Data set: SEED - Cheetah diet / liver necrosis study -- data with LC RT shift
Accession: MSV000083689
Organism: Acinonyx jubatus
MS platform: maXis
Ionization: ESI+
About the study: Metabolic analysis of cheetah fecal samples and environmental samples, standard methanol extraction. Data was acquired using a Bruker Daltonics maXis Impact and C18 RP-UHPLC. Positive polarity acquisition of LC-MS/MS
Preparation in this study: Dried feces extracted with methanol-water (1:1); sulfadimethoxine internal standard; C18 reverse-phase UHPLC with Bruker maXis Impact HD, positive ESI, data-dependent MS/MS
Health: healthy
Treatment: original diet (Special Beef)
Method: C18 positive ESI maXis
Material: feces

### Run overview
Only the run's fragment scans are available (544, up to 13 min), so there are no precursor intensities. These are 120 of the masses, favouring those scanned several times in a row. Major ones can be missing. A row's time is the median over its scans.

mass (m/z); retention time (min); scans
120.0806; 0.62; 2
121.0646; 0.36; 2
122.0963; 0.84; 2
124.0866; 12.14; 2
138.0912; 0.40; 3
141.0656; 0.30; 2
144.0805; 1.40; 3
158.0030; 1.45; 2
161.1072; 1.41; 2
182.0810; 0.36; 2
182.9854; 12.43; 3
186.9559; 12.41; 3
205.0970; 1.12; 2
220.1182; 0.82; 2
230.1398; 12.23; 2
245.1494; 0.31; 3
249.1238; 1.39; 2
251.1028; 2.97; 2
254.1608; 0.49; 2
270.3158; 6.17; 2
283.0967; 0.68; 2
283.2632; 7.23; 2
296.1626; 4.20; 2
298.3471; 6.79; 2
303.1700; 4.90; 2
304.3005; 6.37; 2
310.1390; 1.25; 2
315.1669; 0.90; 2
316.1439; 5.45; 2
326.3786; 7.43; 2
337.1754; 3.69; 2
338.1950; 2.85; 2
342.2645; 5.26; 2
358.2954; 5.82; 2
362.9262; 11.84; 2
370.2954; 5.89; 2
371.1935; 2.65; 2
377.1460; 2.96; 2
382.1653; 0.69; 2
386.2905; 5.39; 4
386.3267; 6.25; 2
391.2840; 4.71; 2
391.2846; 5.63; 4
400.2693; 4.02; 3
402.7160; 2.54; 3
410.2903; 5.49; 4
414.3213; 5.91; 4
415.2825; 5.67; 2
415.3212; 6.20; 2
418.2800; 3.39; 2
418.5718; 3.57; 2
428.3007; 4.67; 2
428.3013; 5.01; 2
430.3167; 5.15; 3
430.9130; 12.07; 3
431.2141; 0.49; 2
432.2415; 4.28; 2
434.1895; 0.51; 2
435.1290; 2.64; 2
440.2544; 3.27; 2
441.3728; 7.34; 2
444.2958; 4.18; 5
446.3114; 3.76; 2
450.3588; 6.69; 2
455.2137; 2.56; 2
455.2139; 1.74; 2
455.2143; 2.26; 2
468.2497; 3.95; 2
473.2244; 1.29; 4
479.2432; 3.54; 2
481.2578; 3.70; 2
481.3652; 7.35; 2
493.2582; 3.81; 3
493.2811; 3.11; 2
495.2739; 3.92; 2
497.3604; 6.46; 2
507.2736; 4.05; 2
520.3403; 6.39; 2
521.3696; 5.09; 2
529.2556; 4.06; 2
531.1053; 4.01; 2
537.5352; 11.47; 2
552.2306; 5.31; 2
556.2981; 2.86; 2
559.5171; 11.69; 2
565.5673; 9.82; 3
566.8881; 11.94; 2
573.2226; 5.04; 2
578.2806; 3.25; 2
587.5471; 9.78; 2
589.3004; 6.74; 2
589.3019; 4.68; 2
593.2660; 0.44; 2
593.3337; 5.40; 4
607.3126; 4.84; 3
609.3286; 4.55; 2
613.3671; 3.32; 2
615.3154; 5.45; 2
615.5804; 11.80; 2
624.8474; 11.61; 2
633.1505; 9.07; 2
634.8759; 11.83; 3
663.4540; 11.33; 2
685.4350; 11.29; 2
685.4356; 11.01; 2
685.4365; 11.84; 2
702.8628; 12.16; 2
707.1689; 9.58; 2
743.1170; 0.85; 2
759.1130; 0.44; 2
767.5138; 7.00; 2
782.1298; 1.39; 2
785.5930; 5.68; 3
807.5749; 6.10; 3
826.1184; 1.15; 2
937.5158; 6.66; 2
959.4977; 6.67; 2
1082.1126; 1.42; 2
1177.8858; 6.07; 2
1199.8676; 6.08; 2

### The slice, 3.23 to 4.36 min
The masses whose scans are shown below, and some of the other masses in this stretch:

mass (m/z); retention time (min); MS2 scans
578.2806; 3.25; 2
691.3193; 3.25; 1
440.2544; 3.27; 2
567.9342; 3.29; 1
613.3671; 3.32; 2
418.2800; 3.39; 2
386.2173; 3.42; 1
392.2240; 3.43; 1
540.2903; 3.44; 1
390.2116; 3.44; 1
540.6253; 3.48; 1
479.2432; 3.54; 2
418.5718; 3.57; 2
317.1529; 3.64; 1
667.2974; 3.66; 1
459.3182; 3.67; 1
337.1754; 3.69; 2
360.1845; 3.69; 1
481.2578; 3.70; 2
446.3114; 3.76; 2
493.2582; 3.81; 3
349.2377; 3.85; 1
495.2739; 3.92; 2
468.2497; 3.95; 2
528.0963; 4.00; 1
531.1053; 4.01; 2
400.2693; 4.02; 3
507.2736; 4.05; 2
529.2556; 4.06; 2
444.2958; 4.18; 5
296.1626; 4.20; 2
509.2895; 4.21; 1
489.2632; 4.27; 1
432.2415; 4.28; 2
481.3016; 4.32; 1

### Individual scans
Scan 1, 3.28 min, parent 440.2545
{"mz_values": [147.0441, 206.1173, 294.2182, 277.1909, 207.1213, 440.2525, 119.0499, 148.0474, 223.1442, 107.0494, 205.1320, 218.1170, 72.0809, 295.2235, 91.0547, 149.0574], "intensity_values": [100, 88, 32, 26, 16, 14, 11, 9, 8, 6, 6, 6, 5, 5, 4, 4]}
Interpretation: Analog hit: Dicoumaroyl Spermidine | O=C(C=Cc1ccc(O)cc1)NCCCCNCCCNC(=O)C=Cc1ccc(O)cc1 | [M+H]+ | delta +2.0157 | +H2. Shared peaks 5, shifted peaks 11. Ion C25H34N3O4+, neutral C25H33N3O4. Reads as two more hydrogens (a reduced form). Treat the relationship as a lead only.
Peaks: m/z 72.0809 C4H10N+; m/z 119.0499 C8H7O+; m/z 147.0441 C9H7O2+; m/z 206.1173 C12H16NO2+; m/z 223.1442 C12H19N2O2+; m/z 277.1909 C16H25N2O2+ (C9H9NO2 lost); m/z 294.2182 C16H28N3O2+ (C9H6O2 lost); m/z 440.2525 C25H34N3O4+ (precursor)

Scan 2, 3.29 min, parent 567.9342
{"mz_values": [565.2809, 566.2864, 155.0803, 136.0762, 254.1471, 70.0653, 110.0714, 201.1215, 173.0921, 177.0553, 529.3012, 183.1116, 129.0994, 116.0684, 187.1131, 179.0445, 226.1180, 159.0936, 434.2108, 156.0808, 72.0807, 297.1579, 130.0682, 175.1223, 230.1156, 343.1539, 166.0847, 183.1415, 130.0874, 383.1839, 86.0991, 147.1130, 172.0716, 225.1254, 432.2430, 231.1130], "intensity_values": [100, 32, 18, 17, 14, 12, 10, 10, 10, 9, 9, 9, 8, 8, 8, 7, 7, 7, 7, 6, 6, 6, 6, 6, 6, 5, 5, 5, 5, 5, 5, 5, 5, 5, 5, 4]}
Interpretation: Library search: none. No confident formula. By mass alone: 173.0921 C7H13N2O3+, 110.0714 C5H8N3+, 72.0807 C4H10N+, 70.0653 C4H8N+.

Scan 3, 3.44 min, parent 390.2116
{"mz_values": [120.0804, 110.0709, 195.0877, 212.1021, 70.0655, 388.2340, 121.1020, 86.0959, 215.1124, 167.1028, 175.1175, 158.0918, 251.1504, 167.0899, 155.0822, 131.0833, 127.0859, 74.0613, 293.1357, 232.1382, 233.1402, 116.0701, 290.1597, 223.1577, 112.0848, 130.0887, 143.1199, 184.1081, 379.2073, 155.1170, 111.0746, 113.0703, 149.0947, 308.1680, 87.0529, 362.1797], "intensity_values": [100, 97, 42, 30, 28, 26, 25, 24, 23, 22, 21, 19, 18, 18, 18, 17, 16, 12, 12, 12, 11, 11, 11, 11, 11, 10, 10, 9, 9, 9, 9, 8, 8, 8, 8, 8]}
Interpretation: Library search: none. No confident formula. By mass alone: 158.0918 C6H12N3O2+, 120.0804 C8H10N+, 116.0701 C5H10NO2+, 113.0703 C5H9N2O+, 110.0709 C5H8N3+, 86.0959 C5H12N+, 70.0655 C4H8N+. Often a marker: 120.0804 (phenylalanine immonium), 110.0709 (histidine immonium), 86.0959 (leucine or isoleucine immonium); isomers are possible.

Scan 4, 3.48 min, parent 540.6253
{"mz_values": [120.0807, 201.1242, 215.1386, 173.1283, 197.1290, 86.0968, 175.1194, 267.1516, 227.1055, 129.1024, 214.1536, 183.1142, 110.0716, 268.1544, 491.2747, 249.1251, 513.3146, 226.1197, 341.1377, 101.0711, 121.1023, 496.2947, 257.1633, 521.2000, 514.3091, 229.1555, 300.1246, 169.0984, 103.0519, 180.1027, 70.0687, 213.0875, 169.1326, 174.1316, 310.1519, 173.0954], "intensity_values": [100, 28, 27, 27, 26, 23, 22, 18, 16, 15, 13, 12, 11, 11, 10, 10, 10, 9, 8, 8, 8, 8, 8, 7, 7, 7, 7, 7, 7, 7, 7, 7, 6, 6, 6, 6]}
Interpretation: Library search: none. No confident formula. By mass alone: 173.1283 C8H17N2O2+, 129.1024 C6H13N2O+, 120.0807 C8H10N+, 101.0711 C4H9N2O+, 86.0968 C5H12N+. Often a marker: 120.0807 (phenylalanine immonium), 86.0968 (leucine or isoleucine immonium); isomers are possible.

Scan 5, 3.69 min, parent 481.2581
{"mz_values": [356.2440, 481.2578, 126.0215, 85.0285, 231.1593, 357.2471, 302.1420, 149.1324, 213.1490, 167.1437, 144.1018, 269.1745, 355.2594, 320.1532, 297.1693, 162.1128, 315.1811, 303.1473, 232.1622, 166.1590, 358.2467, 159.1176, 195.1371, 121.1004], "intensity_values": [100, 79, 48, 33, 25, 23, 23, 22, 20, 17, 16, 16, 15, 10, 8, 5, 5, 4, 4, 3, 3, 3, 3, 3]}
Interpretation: Ion C21H41N2O8S+, likely [M+H]+ of C21H40N2O8S; structure open.
Peaks: m/z 85.0285 C4H5O2+; m/z 126.0215 C2H8NO3S+; m/z 144.1018 C7H14NO2+; m/z 149.1324 C11H17+; m/z 162.1128 C7H16NO3+; m/z 167.1437 C11H19O+; m/z 213.1490 C12H21O3+; m/z 231.1593 C12H23O4+; m/z 269.1745 C15H25O4+; m/z 297.1693 C16H25O5+; m/z 302.1420 C14H24NO4S+ (C7H17NO4 lost); m/z 320.1532 C14H26NO5S+ (C7H15NO3 lost); m/z 355.2594 C19H35N2O4+ (C2H6O4S lost); m/z 356.2440 C19H34NO5+ (C2H7NO3S lost); m/z 481.2578 C21H41N2O8S+ (precursor)
Candidates for C21H40N2O8S [M+H]+, with the chance of each: C[N+](C)(C)CC(CC(=O)[O-])OC(=O)CCCCCCCCCCC(=O)NCCS(=O)(=O)O (in silico), p=0.22; something else, p=0.78

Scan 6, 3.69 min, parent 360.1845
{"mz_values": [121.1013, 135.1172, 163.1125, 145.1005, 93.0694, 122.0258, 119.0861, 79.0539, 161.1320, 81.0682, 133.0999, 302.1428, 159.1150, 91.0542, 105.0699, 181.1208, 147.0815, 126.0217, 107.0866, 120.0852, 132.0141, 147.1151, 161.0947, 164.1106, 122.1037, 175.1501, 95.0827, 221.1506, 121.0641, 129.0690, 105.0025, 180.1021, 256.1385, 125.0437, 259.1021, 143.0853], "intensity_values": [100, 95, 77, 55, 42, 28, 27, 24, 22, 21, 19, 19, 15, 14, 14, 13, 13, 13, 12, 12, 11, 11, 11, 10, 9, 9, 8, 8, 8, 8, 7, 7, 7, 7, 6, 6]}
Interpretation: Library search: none. No confident formula. By mass alone: 161.1320 C12H17+, 145.1005 C11H13+, 143.0853 C11H11+, 135.1172 C10H15+, 121.1013 C9H13+, 105.0699 C8H9+, 93.0694 C7H9+, 91.0542 C7H7+, 79.0539 C6H7+.

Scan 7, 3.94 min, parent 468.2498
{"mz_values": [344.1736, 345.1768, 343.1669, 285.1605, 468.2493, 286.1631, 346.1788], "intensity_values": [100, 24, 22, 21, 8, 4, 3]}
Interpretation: Composition C26H34N3O5+; not identified further. Possibly formed in the source.
Peaks: m/z 285.1605 C17H21N2O2+ (C9H13NO3 lost); m/z 344.1736 C19H24N2O4+•; m/z 468.2493 C26H34N3O5+ (precursor)

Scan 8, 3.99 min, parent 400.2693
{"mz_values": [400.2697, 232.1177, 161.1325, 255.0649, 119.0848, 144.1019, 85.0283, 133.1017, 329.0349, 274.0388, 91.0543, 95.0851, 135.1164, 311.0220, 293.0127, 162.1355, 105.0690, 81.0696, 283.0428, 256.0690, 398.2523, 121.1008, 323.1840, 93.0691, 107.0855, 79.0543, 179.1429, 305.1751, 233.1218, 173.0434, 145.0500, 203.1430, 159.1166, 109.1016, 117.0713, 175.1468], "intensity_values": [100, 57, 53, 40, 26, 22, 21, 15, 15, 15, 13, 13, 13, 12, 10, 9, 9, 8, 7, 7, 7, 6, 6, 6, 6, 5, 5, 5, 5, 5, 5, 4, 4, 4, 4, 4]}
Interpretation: A weak lead: CAR 14:2;O2, C21H37NO6, [M+H]+.
Peaks: m/z 79.0543 C6H7+; m/z 81.0696 C6H9+; m/z 85.0283 C4H5O2+; m/z 91.0543 C7H7+; m/z 93.0691 C7H9+; m/z 95.0851 C7H11+; m/z 105.0690 C8H9+; m/z 107.0855 C8H11+; m/z 109.1016 C8H13+; m/z 119.0848 C9H11+; m/z 121.1008 C9H13+; m/z 133.1017 C10H13+; m/z 135.1164 C10H15+; m/z 144.1019 C7H14NO2+; m/z 145.0500 C6H9O4+; m/z 159.1166 C12H15+; m/z 161.1325 C12H17+; m/z 173.0434 C7H9O5+; m/z 179.1429 C12H19O+; m/z 203.1430 C14H19O+; m/z 232.1177 C10H18NO5+ (C11H20O lost); m/z 305.1751 C18H25O4+; m/z 323.1840 C18H27O5+; m/z 400.2697 C21H38NO6+ (precursor)

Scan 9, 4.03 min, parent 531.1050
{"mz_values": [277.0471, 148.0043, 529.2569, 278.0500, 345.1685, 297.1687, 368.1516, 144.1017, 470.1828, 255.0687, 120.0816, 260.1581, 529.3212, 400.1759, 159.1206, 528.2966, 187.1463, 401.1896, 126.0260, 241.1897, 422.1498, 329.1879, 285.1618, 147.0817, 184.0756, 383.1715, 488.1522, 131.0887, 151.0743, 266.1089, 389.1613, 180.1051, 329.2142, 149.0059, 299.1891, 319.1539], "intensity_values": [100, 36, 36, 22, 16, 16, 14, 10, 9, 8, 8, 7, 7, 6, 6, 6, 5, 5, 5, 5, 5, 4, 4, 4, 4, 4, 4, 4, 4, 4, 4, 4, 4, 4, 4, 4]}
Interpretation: Composition C30H20NaO8+; not identified further. A better scan would help confirm this. Some main peaks are unassigned, so the spectrum may be mixed.

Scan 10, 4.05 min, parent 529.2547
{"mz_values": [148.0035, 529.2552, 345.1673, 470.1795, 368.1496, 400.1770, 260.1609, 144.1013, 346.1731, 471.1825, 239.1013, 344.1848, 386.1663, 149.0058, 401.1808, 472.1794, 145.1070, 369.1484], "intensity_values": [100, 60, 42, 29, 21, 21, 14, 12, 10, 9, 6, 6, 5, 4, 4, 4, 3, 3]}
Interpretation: Best ion formula, uncertain: C23H42N2NaO8S+.
Peaks: m/z 144.1013 C7H14NO2+; m/z 239.1013 C11H15N2O4+; m/z 260.1609 C14H23NNaO2+; m/z 368.1496 C16H27NNaO5S+ (C7H15NO3 lost); m/z 470.1795 C20H33NNaO8S+ (C3H9N lost); m/z 529.2552 C23H42N2NaO8S+ (precursor)

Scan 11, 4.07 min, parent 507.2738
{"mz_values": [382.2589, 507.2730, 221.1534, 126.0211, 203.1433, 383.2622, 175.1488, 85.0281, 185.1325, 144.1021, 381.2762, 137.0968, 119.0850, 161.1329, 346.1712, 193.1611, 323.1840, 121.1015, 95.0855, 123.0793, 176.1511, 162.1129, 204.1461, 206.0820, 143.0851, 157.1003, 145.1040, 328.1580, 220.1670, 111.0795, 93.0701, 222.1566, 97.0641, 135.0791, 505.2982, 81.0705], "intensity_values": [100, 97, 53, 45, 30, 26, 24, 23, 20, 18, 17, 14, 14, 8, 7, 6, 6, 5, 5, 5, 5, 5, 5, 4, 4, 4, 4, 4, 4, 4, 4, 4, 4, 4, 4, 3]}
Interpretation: Best ion formula, uncertain: C23H43N2O8S+.
Peaks: m/z 85.0281 C4H5O2+; m/z 95.0855 C7H11+; m/z 111.0795 C7H11O+; m/z 119.0850 C9H11+; m/z 121.1015 C9H13+; m/z 123.0793 C8H11O+; m/z 137.0968 C9H13O+; m/z 143.0851 C11H11+; m/z 144.1021 C7H14NO2+; m/z 157.1003 C12H13+; m/z 161.1329 C12H17+; m/z 162.1129 C7H16NO3+; m/z 175.1488 C13H19+; m/z 185.1325 C14H17+; m/z 203.1433 C14H19O+; m/z 221.1534 C14H21O2+; m/z 323.1840 C18H27O5+; m/z 328.1580 C16H26NO4S+ (C7H17NO4 lost); m/z 382.2589 C21H36NO5+ (C2H7NO3S lost); m/z 507.2730 C23H43N2O8S+ (precursor)

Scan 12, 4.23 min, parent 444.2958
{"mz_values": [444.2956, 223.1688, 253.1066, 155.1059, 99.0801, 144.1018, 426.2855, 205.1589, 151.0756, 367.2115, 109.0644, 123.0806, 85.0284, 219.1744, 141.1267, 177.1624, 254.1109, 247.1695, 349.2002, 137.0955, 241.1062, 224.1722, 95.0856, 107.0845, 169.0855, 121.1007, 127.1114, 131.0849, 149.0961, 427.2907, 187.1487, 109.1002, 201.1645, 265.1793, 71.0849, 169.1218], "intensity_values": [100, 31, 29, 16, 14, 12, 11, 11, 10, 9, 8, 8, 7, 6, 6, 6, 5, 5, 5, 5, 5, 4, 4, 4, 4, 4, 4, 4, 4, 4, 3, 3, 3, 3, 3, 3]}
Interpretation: Best ion formula, uncertain: C23H42NO7+.
Peaks: m/z 71.0849 C5H11+; m/z 85.0284 C4H5O2+; m/z 95.0856 C7H11+; m/z 99.0801 C6H11O+; m/z 107.0845 C8H11+; m/z 109.0644 C7H9O+; m/z 109.1002 C8H13+; m/z 121.1007 C9H13+; m/z 123.0806 C8H11O+; m/z 127.1114 C8H15O+; m/z 131.0849 C10H11+; m/z 137.0955 C9H13O+; m/z 141.1267 C9H17O+; m/z 144.1018 C7H14NO2+; m/z 149.0961 C10H13O+; m/z 151.0756 C9H11O2+; m/z 155.1059 C9H15O2+; m/z 169.0855 C9H13O3+; m/z 169.1218 C10H17O2+; m/z 187.1487 C14H19+; m/z 205.1589 C14H21O+; m/z 219.1744 C15H23O+; m/z 223.1688 C14H23O2+; m/z 241.1062 C12H17O5+; m/z 265.1793 C16H25O3+ (C7H17NO4 lost); m/z 349.2002 C20H29O5+; m/z 367.2115 C20H31O6+; m/z 426.2855 C23H40NO6+ (H2O lost); m/z 444.2956 C23H42NO7+ (precursor)

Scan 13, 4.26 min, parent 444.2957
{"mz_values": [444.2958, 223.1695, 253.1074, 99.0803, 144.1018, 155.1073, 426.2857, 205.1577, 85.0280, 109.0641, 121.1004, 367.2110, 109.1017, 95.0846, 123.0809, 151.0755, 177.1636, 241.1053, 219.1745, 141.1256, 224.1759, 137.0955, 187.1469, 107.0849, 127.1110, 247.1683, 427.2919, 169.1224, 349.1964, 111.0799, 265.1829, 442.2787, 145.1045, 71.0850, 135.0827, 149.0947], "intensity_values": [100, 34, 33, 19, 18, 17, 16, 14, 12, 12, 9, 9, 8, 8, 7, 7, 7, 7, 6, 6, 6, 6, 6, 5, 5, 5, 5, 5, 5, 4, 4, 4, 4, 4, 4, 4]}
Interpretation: Best ion formula, uncertain: C23H42NO7+.
Peaks: m/z 71.0850 C5H11+; m/z 85.0280 C4H5O2+; m/z 95.0846 C7H11+; m/z 99.0803 C6H11O+; m/z 107.0849 C8H11+; m/z 109.0641 C7H9O+; m/z 109.1017 C8H13+; m/z 111.0799 C7H11O+; m/z 121.1004 C9H13+; m/z 123.0809 C8H11O+; m/z 127.1110 C8H15O+; m/z 137.0955 C9H13O+; m/z 144.1018 C7H14NO2+; m/z 151.0755 C9H11O2+; m/z 155.1073 C9H15O2+; m/z 169.1224 C10H17O2+; m/z 177.1636 C13H21+; m/z 187.1469 C14H19+; m/z 205.1577 C14H21O+; m/z 219.1745 C15H23O+; m/z 223.1695 C14H23O2+; m/z 367.2110 C20H31O6+; m/z 426.2857 C23H40NO6+ (H2O lost); m/z 444.2958 C23H42NO7+ (precursor)

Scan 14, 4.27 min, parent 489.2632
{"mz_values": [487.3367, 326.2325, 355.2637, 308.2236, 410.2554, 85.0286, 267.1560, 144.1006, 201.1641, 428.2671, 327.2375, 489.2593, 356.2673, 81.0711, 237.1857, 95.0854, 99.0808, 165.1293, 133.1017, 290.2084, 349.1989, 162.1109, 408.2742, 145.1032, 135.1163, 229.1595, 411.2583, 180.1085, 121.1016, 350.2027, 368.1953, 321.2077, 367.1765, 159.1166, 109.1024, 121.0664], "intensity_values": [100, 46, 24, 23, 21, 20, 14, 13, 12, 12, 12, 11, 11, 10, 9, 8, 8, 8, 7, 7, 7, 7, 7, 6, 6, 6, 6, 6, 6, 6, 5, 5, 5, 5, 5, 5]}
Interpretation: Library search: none. No confident formula. By mass alone: 159.1166 C12H15+, 135.1163 C10H15+, 121.1016 C9H13+, 99.0808 C6H11O+, 95.0854 C7H11+, 85.0286 C4H5O2+.

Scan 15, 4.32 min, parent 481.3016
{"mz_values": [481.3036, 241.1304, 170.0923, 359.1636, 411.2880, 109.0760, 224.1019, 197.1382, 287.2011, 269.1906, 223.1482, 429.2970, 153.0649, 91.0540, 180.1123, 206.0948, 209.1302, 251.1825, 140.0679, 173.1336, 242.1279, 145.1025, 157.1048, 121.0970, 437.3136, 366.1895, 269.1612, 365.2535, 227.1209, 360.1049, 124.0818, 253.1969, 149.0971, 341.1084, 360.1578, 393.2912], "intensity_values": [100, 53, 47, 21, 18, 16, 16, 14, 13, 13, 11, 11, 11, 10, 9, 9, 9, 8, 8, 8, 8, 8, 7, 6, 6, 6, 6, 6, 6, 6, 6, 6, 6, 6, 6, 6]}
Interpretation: Ion C24H41N4O6+, likely [M+H]+ of C24H40N4O6; structure open. A better scan would help confirm this.
Peaks: m/z 91.0540 C7H7+; m/z 109.0760 C6H9N2+; m/z 121.0970 C4H13N2O2+; m/z 153.0649 C7H9N2O2+; m/z 170.0923 C7H12N3O2+; m/z 180.1123 C9H14N3O+; m/z 223.1482 C17H19+; m/z 224.1019 C10H14N3O3+; m/z 241.1304 C12H19NO4+•; m/z 242.1279 C14H16N3O+; m/z 269.1612 C12H21N4O3+; m/z 269.1906 C19H25O+; m/z 287.2011 C19H27O2+ (C5H14N4O4 lost); m/z 365.2535 C19H33N4O3+ (C5H8O3 lost); m/z 481.3036 C24H41N4O6+ (precursor)
Candidates for C24H40N4O6 [M+H]+, with the chance of each: Cn1cncc1CC(NC(=O)CCNC(=O)CCCCCCCCCCCCC(=O)O)C(=O)O (in silico), p=0.20; something else, p=0.80

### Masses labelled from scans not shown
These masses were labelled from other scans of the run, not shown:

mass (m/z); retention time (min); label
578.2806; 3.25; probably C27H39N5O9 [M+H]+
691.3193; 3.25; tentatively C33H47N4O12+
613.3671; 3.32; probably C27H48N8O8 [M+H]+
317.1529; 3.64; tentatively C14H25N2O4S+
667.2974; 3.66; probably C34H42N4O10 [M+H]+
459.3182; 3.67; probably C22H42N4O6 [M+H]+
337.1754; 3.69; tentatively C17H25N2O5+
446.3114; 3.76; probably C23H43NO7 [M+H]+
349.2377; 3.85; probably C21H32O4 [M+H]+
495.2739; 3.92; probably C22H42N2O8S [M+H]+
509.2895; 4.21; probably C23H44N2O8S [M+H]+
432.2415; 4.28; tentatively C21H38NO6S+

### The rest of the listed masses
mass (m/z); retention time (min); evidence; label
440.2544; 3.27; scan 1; probably C25H33N3O4 [M+H]+
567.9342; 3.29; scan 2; not assigned
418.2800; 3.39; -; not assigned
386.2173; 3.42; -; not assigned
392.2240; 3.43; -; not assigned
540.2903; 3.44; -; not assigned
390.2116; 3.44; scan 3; not assigned
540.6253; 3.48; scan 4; not assigned
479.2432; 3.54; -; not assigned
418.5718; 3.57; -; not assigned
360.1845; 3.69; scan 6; not assigned
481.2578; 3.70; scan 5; probably C21H40N2O8S [M+H]+
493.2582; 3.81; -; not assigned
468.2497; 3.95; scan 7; probably C26H34N3O5+
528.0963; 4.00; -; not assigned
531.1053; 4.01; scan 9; probably C30H20NaO8+ (the spectrum may be mixed)
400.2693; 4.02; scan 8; tentatively CAR 14:2;O2, C21H37NO6 [M+H]+
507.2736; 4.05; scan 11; tentatively C23H43N2O8S+
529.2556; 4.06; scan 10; tentatively C23H42N2NaO8S+
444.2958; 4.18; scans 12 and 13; tentatively C23H42NO7+
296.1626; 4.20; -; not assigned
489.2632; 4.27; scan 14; not assigned
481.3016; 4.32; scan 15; probably C24H40N4O6 [M+H]+